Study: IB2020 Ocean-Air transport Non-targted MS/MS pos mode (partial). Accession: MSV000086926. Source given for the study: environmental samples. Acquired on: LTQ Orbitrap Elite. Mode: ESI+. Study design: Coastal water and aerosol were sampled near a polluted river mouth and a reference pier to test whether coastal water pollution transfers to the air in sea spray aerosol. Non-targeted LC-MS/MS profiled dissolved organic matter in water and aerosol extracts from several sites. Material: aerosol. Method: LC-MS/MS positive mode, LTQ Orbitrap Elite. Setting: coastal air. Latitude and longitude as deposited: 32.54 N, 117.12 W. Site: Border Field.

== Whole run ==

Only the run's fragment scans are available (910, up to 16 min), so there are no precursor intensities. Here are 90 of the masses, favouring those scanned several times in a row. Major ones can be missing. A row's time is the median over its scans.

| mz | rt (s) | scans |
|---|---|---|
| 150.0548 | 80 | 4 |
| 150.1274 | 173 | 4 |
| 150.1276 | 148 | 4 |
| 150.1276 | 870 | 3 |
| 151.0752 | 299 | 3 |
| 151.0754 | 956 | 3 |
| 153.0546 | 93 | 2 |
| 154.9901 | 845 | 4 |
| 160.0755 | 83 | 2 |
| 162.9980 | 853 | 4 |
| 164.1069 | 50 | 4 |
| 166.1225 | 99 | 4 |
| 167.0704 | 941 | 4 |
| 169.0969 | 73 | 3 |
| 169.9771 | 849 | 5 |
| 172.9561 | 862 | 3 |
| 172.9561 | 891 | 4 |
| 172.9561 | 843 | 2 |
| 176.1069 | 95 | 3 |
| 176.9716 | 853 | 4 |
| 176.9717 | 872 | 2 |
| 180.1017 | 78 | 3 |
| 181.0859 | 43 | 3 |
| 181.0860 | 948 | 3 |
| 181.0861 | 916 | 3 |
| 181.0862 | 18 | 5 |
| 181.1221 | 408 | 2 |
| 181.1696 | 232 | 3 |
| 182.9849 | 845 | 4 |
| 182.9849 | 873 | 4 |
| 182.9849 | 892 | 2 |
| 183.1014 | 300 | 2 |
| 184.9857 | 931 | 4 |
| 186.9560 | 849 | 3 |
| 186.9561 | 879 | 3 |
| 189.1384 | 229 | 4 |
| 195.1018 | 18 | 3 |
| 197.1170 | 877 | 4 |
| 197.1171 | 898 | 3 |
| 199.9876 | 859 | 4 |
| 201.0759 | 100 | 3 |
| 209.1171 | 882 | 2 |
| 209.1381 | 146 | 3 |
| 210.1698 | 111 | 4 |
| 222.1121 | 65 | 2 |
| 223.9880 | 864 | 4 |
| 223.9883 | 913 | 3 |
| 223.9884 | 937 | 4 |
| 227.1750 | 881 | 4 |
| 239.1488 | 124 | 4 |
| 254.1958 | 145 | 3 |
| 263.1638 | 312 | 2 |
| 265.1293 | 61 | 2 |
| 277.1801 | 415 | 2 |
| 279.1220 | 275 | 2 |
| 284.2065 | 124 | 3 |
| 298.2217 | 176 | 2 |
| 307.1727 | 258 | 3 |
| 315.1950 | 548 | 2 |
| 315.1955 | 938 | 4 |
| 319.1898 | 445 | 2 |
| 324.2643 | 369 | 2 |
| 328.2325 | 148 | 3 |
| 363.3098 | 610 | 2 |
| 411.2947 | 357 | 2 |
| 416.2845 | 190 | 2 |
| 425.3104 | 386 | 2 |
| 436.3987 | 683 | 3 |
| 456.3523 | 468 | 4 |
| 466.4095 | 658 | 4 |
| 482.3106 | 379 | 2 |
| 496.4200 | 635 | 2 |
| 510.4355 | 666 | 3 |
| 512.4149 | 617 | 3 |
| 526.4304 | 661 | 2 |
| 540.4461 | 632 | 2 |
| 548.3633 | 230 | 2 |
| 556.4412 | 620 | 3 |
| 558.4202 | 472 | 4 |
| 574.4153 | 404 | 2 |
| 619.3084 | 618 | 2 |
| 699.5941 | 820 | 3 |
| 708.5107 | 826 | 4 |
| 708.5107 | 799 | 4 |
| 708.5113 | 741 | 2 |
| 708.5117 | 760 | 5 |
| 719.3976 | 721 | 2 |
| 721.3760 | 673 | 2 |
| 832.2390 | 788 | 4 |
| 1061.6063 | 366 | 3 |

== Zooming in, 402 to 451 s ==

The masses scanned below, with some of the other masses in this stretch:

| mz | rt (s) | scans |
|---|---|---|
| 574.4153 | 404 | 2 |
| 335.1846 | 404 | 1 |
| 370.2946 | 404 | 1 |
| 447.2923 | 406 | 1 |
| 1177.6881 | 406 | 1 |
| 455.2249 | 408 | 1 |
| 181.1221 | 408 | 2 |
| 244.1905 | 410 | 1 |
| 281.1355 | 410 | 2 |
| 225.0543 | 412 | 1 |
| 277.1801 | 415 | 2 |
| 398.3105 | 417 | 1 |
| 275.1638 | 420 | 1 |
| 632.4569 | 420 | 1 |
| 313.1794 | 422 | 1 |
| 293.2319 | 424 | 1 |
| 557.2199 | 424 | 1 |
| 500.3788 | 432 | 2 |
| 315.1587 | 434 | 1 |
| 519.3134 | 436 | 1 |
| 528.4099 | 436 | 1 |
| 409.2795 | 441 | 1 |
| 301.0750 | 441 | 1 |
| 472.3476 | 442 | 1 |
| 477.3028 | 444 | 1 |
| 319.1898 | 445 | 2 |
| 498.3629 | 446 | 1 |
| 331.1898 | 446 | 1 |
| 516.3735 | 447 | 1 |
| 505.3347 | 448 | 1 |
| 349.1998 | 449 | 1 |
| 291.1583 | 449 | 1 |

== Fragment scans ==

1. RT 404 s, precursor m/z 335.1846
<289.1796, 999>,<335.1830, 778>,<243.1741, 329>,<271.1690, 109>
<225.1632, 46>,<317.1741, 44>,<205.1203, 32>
Ion C19H27O5+, likely [M+H]+ of C19H26O5; structure open.
Peaks:
- 225.1632 C17H21+
- 243.1741 C17H23O+ loss of C2H4O4
- 271.1690 C18H23O2+ loss of CH2O2 + H2O
- 289.1796 C18H25O3+ loss of CH2O2
- 317.1741 C19H25O4+ loss of H2O
- 335.1830 precursor

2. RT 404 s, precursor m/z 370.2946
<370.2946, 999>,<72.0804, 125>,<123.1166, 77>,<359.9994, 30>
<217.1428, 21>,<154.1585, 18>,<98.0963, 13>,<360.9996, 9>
The ion is C21H40NO4+. Likely class: Fatty Acyls.
Peaks:
- 72.0804 C4H10N+
- 98.0963 C6H12N+
- 123.1166 C9H15+
- 154.1585 C10H20N+
- 217.1428 C11H21O4+
- 370.2946 precursor

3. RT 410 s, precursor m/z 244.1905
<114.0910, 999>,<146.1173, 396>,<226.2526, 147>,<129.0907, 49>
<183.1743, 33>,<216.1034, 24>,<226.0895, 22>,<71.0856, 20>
Ion C13H26NO3+, likely [M+H]+ of C13H25NO3; structure open. Likely class: Fatty Acyls.
Possible structures for C13H25NO3 [M+H]+ (probability):
- methyl 6-(hexanoylamino)hexanoate, CCCCCC(=O)NCCCCCC(=O)OC (32%)
- 6-(heptanoylamino)hexanoic acid, CCCCCCC(=O)NCCCCCC(=O)O (6%)
- methyl 6-(4-methylpentanoylamino)hexanoate, COC(=O)CCCCCNC(=O)CCC(C)C (4%)
- something else (58%)
Peaks:
- 114.0910 C6H12NO+
- 129.0907 C7H13O2+
- 146.1173 C7H16NO2+ loss of C6H10O

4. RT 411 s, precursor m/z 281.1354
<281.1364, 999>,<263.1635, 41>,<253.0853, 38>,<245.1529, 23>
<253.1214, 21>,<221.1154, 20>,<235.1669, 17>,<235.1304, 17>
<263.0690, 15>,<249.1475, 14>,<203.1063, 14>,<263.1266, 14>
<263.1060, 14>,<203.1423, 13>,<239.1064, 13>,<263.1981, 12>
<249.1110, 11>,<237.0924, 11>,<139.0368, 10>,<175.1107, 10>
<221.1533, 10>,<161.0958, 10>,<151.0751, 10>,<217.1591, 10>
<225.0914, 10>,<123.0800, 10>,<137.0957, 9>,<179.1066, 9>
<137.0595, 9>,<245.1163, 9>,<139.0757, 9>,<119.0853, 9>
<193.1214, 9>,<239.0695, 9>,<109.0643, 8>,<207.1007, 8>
Best ion formula, uncertain: C13H22NaO5+. This spectrum alone may not be enough to confirm it.

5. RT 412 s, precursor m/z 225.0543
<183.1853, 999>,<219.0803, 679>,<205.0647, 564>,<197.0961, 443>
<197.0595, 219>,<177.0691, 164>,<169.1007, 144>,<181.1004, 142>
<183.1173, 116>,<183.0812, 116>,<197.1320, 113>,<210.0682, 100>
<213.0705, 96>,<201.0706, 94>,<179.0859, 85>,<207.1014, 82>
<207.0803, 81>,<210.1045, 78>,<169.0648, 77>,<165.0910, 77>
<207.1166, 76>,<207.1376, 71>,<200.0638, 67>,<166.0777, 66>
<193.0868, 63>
Neutral losses: CO to 197.0595. No confident formula. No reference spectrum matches.

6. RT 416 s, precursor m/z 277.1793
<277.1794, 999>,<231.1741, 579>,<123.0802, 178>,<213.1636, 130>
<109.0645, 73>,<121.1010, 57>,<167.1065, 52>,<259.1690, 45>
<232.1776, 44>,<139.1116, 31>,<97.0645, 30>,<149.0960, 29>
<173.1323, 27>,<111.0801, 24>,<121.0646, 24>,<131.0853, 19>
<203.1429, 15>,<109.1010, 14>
[M+H]+ of C17H24O3; best candidate, uncertain: 13-Keto-8(14)-Podocarpen-18-oic acid, CC1(C(=O)O)CCCC2(C)C3CCC(=O)C=C3CCC12.
Possible structures for C17H24O3 [M+H]+ (probability):
- 13-Keto-8(14)-Podocarpen-18-oic acid, CC1(C(=O)O)CCCC2(C)C3CCC(=O)C=C3CCC12 (60%)
- CC1(C(=O)O)CCC2C(CCC3=CC(=O)CCC32C)C1 (4%)
- CC(C)=C1CC(C)(C(=O)O)C23CCCC12CC(=O)CC3 (3%)
- something else (33%)
Peaks:
- 97.0645 C6H9O+
- 109.0645 C7H9O+
- 111.0801 C7H11O+
- 121.0646 C8H9O+
- 121.1010 C9H13+
- 123.0802 C8H11O+
- 139.1116 C9H15O+
- 149.0960 C10H13O+
- 167.1065 C10H15O2+
- 173.1323 C13H17+
- 213.1636 C16H21+ loss of CH2O2 + H2O
- 231.1741 C16H23O+ loss of CH2O2
- 259.1690 C17H23O2+ loss of H2O
- 277.1794 precursor

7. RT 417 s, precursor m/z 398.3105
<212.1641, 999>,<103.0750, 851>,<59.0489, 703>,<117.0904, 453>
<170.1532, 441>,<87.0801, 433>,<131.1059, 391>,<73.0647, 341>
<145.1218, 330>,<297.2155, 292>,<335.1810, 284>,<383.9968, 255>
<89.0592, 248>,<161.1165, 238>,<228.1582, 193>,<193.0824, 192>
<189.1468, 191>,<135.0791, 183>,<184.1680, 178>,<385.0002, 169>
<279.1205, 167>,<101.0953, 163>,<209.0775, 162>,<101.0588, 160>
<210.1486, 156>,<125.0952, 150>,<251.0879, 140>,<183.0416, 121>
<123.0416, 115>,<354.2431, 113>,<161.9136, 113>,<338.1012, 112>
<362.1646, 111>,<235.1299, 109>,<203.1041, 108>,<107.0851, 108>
The ion is C19H44NO7+. This scan alone may not settle the call.
Peaks:
- 59.0489 C3H7O+
- 73.0647 C4H9O+
- 87.0801 C5H11O+
- 89.0592 C4H9O2+
- 101.0588 C5H9O2+
- 101.0953 C6H13O+
- 103.0750 C5H11O2+
- 107.0851 C8H11+
- 117.0904 C6H13O2+
- 125.0952 C8H13O+
- 131.1059 C7H15O2+
- 145.1218 C8H17O2+
- 161.1165 C8H17O3+
- 170.1532 C10H20NO+
- 210.1486 C12H20NO2+
- 212.1641 C12H22NO2+

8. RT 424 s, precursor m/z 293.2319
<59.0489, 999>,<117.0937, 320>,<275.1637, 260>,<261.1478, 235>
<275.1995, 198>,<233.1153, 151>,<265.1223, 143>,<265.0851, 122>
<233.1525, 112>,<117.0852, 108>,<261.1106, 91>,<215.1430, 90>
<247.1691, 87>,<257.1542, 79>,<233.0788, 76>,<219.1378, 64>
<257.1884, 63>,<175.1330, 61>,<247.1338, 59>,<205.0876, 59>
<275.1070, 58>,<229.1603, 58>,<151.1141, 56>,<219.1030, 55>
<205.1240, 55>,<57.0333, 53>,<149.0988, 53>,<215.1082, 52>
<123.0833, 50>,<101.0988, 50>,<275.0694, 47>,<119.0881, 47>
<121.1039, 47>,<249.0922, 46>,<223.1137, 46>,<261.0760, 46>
Ion C15H33O5+, likely [M+H]+ of C15H32O5; structure open.

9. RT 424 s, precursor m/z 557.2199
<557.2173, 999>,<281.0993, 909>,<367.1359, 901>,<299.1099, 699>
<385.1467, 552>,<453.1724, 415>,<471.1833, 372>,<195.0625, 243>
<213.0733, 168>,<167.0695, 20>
Likely CC(O)CC(=O)OC(C)CC(=O)OC(C)CC(=O)OC(C)CC(=O)OC(C)CC(=O)OC(C)CC(=O)O (C24H38O13, [M+Na]+). Likely class: Carboxylic acids and derivatives.
Possible structures for C24H38O13 [M+Na]+ (probability):
- CC(O)CC(=O)OC(C)CC(=O)OC(C)CC(=O)OC(C)CC(=O)OC(C)CC(=O)OC(C)CC(=O)O (79%)
- something else (21%)
Peaks:
- 195.0625 C8H12NaO4+
- 213.0733 C8H14NaO5+
- 281.0993 C12H18NaO6+
- 299.1099 C12H20NaO7+
- 367.1359 C16H24NaO8+
- 385.1467 C16H26NaO9+
- 453.1724 C20H30NaO10+
- 471.1833 C20H32NaO11+ loss of C4H6O2
- 557.2173 precursor

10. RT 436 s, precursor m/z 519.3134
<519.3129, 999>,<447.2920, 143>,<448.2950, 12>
Ion C24H48NaO10+, likely [M+Na]+ of C24H48O10; structure open. Likely class: Carboxylic acids and derivatives.
Possible structures for C24H48O10 [M+Na]+ (probability):
- CC(O)COC(C)COC(C)COC(C)COC(C)COC(C)COC(C)COCCC(=O)O (22%)
- CC(O)COC(C)COC(C)COC(C)COC(C)COC(C)COC(C)COC(C)C(=O)O (in silico) (4%)
- CCCCCCCOCCOCCOCCOCCOCCOCCOCCOCCC(=O)O (3%)
- CC(CO)OCC(C)OCC(C)OCC(C)OCC(C)OCC(C)OCC(C)OCCC(=O)O (in silico) (3%)
- something else (68%)
Peaks:
- 447.2920 C21H44NaO8+ loss of C3H4O2
- 519.3129 precursor

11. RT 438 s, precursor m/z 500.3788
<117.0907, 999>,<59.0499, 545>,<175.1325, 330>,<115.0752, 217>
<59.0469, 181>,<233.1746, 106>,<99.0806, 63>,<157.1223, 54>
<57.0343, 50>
Likely PPG (8), CC(O)COC(C)COC(C)COC(C)COC(C)COC(C)COC(C)COC(C)CO (C24H50O9, [M+NH4]+). Likely class: Organooxygen compounds.
Possible structures for C24H50O9 [M+NH4]+ (probability):
- PPG (8), CC(O)COC(C)COC(C)COC(C)COC(C)COC(C)COC(C)COC(C)CO (85%)
- something else (15%)
Peaks:
- 57.0343 C3H5O+
- 59.0499 C3H7O+
- 99.0806 C6H11O+
- 115.0752 C6H11O2+
- 117.0907 C6H13O2+
- 157.1223 C9H17O2+
- 175.1325 C9H19O3+
- 233.1746 C12H25O4+

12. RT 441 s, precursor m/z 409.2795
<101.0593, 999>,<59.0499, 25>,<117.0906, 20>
Ion C20H41O8+, likely [M+H]+ of C20H40O8; structure open.
Peaks:
- 101.0593 C5H9O2+

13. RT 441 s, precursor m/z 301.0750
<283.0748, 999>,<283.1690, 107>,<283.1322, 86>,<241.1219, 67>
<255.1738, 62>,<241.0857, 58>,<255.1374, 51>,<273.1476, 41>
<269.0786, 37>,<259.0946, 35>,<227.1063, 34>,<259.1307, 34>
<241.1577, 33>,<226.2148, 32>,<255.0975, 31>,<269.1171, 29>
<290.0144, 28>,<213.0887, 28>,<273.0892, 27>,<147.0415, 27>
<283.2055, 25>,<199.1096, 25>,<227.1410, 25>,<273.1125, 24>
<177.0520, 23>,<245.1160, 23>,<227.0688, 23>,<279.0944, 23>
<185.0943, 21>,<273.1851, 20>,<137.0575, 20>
Probably not a sample metabolite as such: calcium adduct ion, CaC12H20NO3Cl+.

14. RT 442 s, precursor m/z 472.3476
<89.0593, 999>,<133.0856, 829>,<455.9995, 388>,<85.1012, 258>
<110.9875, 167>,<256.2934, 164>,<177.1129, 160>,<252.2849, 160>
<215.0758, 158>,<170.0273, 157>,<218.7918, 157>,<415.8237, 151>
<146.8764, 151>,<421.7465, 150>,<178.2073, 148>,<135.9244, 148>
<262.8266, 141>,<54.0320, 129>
The ion is C22H50NO9+. This scan alone may not settle the call.

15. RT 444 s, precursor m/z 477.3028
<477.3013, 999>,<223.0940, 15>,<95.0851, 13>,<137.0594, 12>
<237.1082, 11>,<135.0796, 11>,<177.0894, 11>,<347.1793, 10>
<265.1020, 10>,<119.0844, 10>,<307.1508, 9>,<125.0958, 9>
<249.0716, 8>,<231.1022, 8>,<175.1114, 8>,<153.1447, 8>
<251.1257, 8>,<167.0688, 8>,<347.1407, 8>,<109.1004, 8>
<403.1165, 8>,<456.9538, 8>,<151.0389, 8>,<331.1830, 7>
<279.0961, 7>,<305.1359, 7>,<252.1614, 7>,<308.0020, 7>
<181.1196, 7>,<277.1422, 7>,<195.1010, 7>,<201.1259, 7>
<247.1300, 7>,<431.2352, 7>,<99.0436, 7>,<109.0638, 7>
The ion is C22H46NaO9+. Another ion of the same compound would help confirm this.

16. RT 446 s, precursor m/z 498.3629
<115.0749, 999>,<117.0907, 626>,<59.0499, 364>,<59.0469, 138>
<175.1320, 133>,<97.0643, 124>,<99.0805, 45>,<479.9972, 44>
Ion C24H52NO9+, likely [M+NH4]+ of C24H48O9; structure open. Likely class: Organooxygen compounds.
Peaks:
- 59.0499 C3H7O+
- 97.0643 C6H9O+
- 99.0805 C6H11O+
- 115.0749 C6H11O2+
- 117.0907 C6H13O2+
- 175.1320 C9H19O3+

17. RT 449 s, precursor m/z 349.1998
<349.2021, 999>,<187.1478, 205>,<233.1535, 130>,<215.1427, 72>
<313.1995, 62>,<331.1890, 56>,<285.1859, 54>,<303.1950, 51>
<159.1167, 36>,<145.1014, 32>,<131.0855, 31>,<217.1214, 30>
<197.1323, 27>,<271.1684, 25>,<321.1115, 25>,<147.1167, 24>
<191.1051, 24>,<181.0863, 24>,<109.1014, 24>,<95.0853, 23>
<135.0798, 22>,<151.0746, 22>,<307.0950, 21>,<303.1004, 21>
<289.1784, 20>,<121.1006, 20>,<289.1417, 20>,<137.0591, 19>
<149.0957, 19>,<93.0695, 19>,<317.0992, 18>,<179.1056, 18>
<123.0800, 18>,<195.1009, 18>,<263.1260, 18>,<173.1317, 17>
Best ion formula, uncertain: C20H29O5+.
Peaks:
- 93.0695 C7H9+
- 95.0853 C7H11+
- 109.1014 C8H13+
- 121.1006 C9H13+
- 123.0800 C8H11O+
- 131.0855 C10H11+
- 135.0798 C9H11O+
- 137.0591 C8H9O2+
- 145.1014 C11H13+
- 147.1167 C11H15+
- 149.0957 C10H13O+
- 151.0746 C9H11O2+
- 159.1167 C12H15+
- 173.1317 C13H17+
- 179.1056 C11H15O2+
- 181.0863 C10H13O3+
- 187.1478 C14H19+
- 195.1009 C11H15O3+
- 197.1323 C15H17+
- 215.1427 C15H19O+
- 217.1214 C14H17O2+
- 233.1535 C15H21O2+
- 271.1684 C18H23O2+ loss of C2H6O3
- 289.1417 C17H21O4+ loss of C3H8O
- 289.1784 C18H25O3+ loss of C2H4O2
- 303.1950 C19H27O3+ loss of CH2O2
- 331.1890 C20H27O4+ loss of H2O
- 349.2021 precursor

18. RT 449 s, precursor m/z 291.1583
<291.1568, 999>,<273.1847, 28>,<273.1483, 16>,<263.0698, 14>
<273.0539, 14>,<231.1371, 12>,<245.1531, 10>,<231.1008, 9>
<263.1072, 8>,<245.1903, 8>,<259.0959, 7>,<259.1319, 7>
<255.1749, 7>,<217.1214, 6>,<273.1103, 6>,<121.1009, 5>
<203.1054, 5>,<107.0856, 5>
Best ion formula, uncertain: C17H23O4+. This scan alone may not settle the call.

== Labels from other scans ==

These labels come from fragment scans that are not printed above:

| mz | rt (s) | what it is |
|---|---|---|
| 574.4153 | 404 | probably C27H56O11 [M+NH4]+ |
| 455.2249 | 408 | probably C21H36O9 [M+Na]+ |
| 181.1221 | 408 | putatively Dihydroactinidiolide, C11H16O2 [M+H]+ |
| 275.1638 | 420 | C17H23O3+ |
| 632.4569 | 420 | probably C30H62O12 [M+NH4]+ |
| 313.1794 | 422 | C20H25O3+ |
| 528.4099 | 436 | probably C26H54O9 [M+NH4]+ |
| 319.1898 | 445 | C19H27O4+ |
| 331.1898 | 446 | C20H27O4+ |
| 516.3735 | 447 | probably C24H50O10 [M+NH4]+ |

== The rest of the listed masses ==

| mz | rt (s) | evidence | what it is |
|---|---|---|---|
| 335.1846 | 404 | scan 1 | probably C19H26O5 [M+H]+ |
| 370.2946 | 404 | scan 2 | C21H40NO4+ |
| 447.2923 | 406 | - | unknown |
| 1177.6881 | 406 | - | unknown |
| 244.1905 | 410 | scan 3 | probably C13H25NO3 [M+H]+ |
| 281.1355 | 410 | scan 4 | tentatively C13H22NaO5+ |
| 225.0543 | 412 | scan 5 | unknown |
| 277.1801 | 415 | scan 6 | tentatively 13-Keto-8(14)-Podocarpen-18-oic acid, C17H24O3 [M+H]+ |
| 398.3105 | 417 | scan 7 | probably C19H44NO7+ |
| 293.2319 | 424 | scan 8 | probably C15H32O5 [M+H]+ |
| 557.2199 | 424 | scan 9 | likely CC(O)CC(=O)OC(C)CC(=O)OC(C)CC(=O)OC(C)CC(=O)OC(C)CC(=O)OC(C)CC(=O)O, C24H38O13 [M+Na]+, usually a lab contaminant |
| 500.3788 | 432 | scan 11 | likely PPG (8), C24H50O9 [M+NH4]+, usually a lab contaminant |
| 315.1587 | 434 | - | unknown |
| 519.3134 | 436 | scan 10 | probably C24H48O10 [M+Na]+ |
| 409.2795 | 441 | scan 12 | probably C20H40O8 [M+H]+ |
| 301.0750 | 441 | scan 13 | probably a calcium adduct ion |
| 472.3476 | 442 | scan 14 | probably C22H50NO9+ |
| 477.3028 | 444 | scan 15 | probably C22H46NaO9+ |
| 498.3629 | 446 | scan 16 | probably C24H48O9 [M+NH4]+ |
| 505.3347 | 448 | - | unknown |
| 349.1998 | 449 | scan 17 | tentatively C20H29O5+ |
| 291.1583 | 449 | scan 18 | tentatively C17H23O4+ |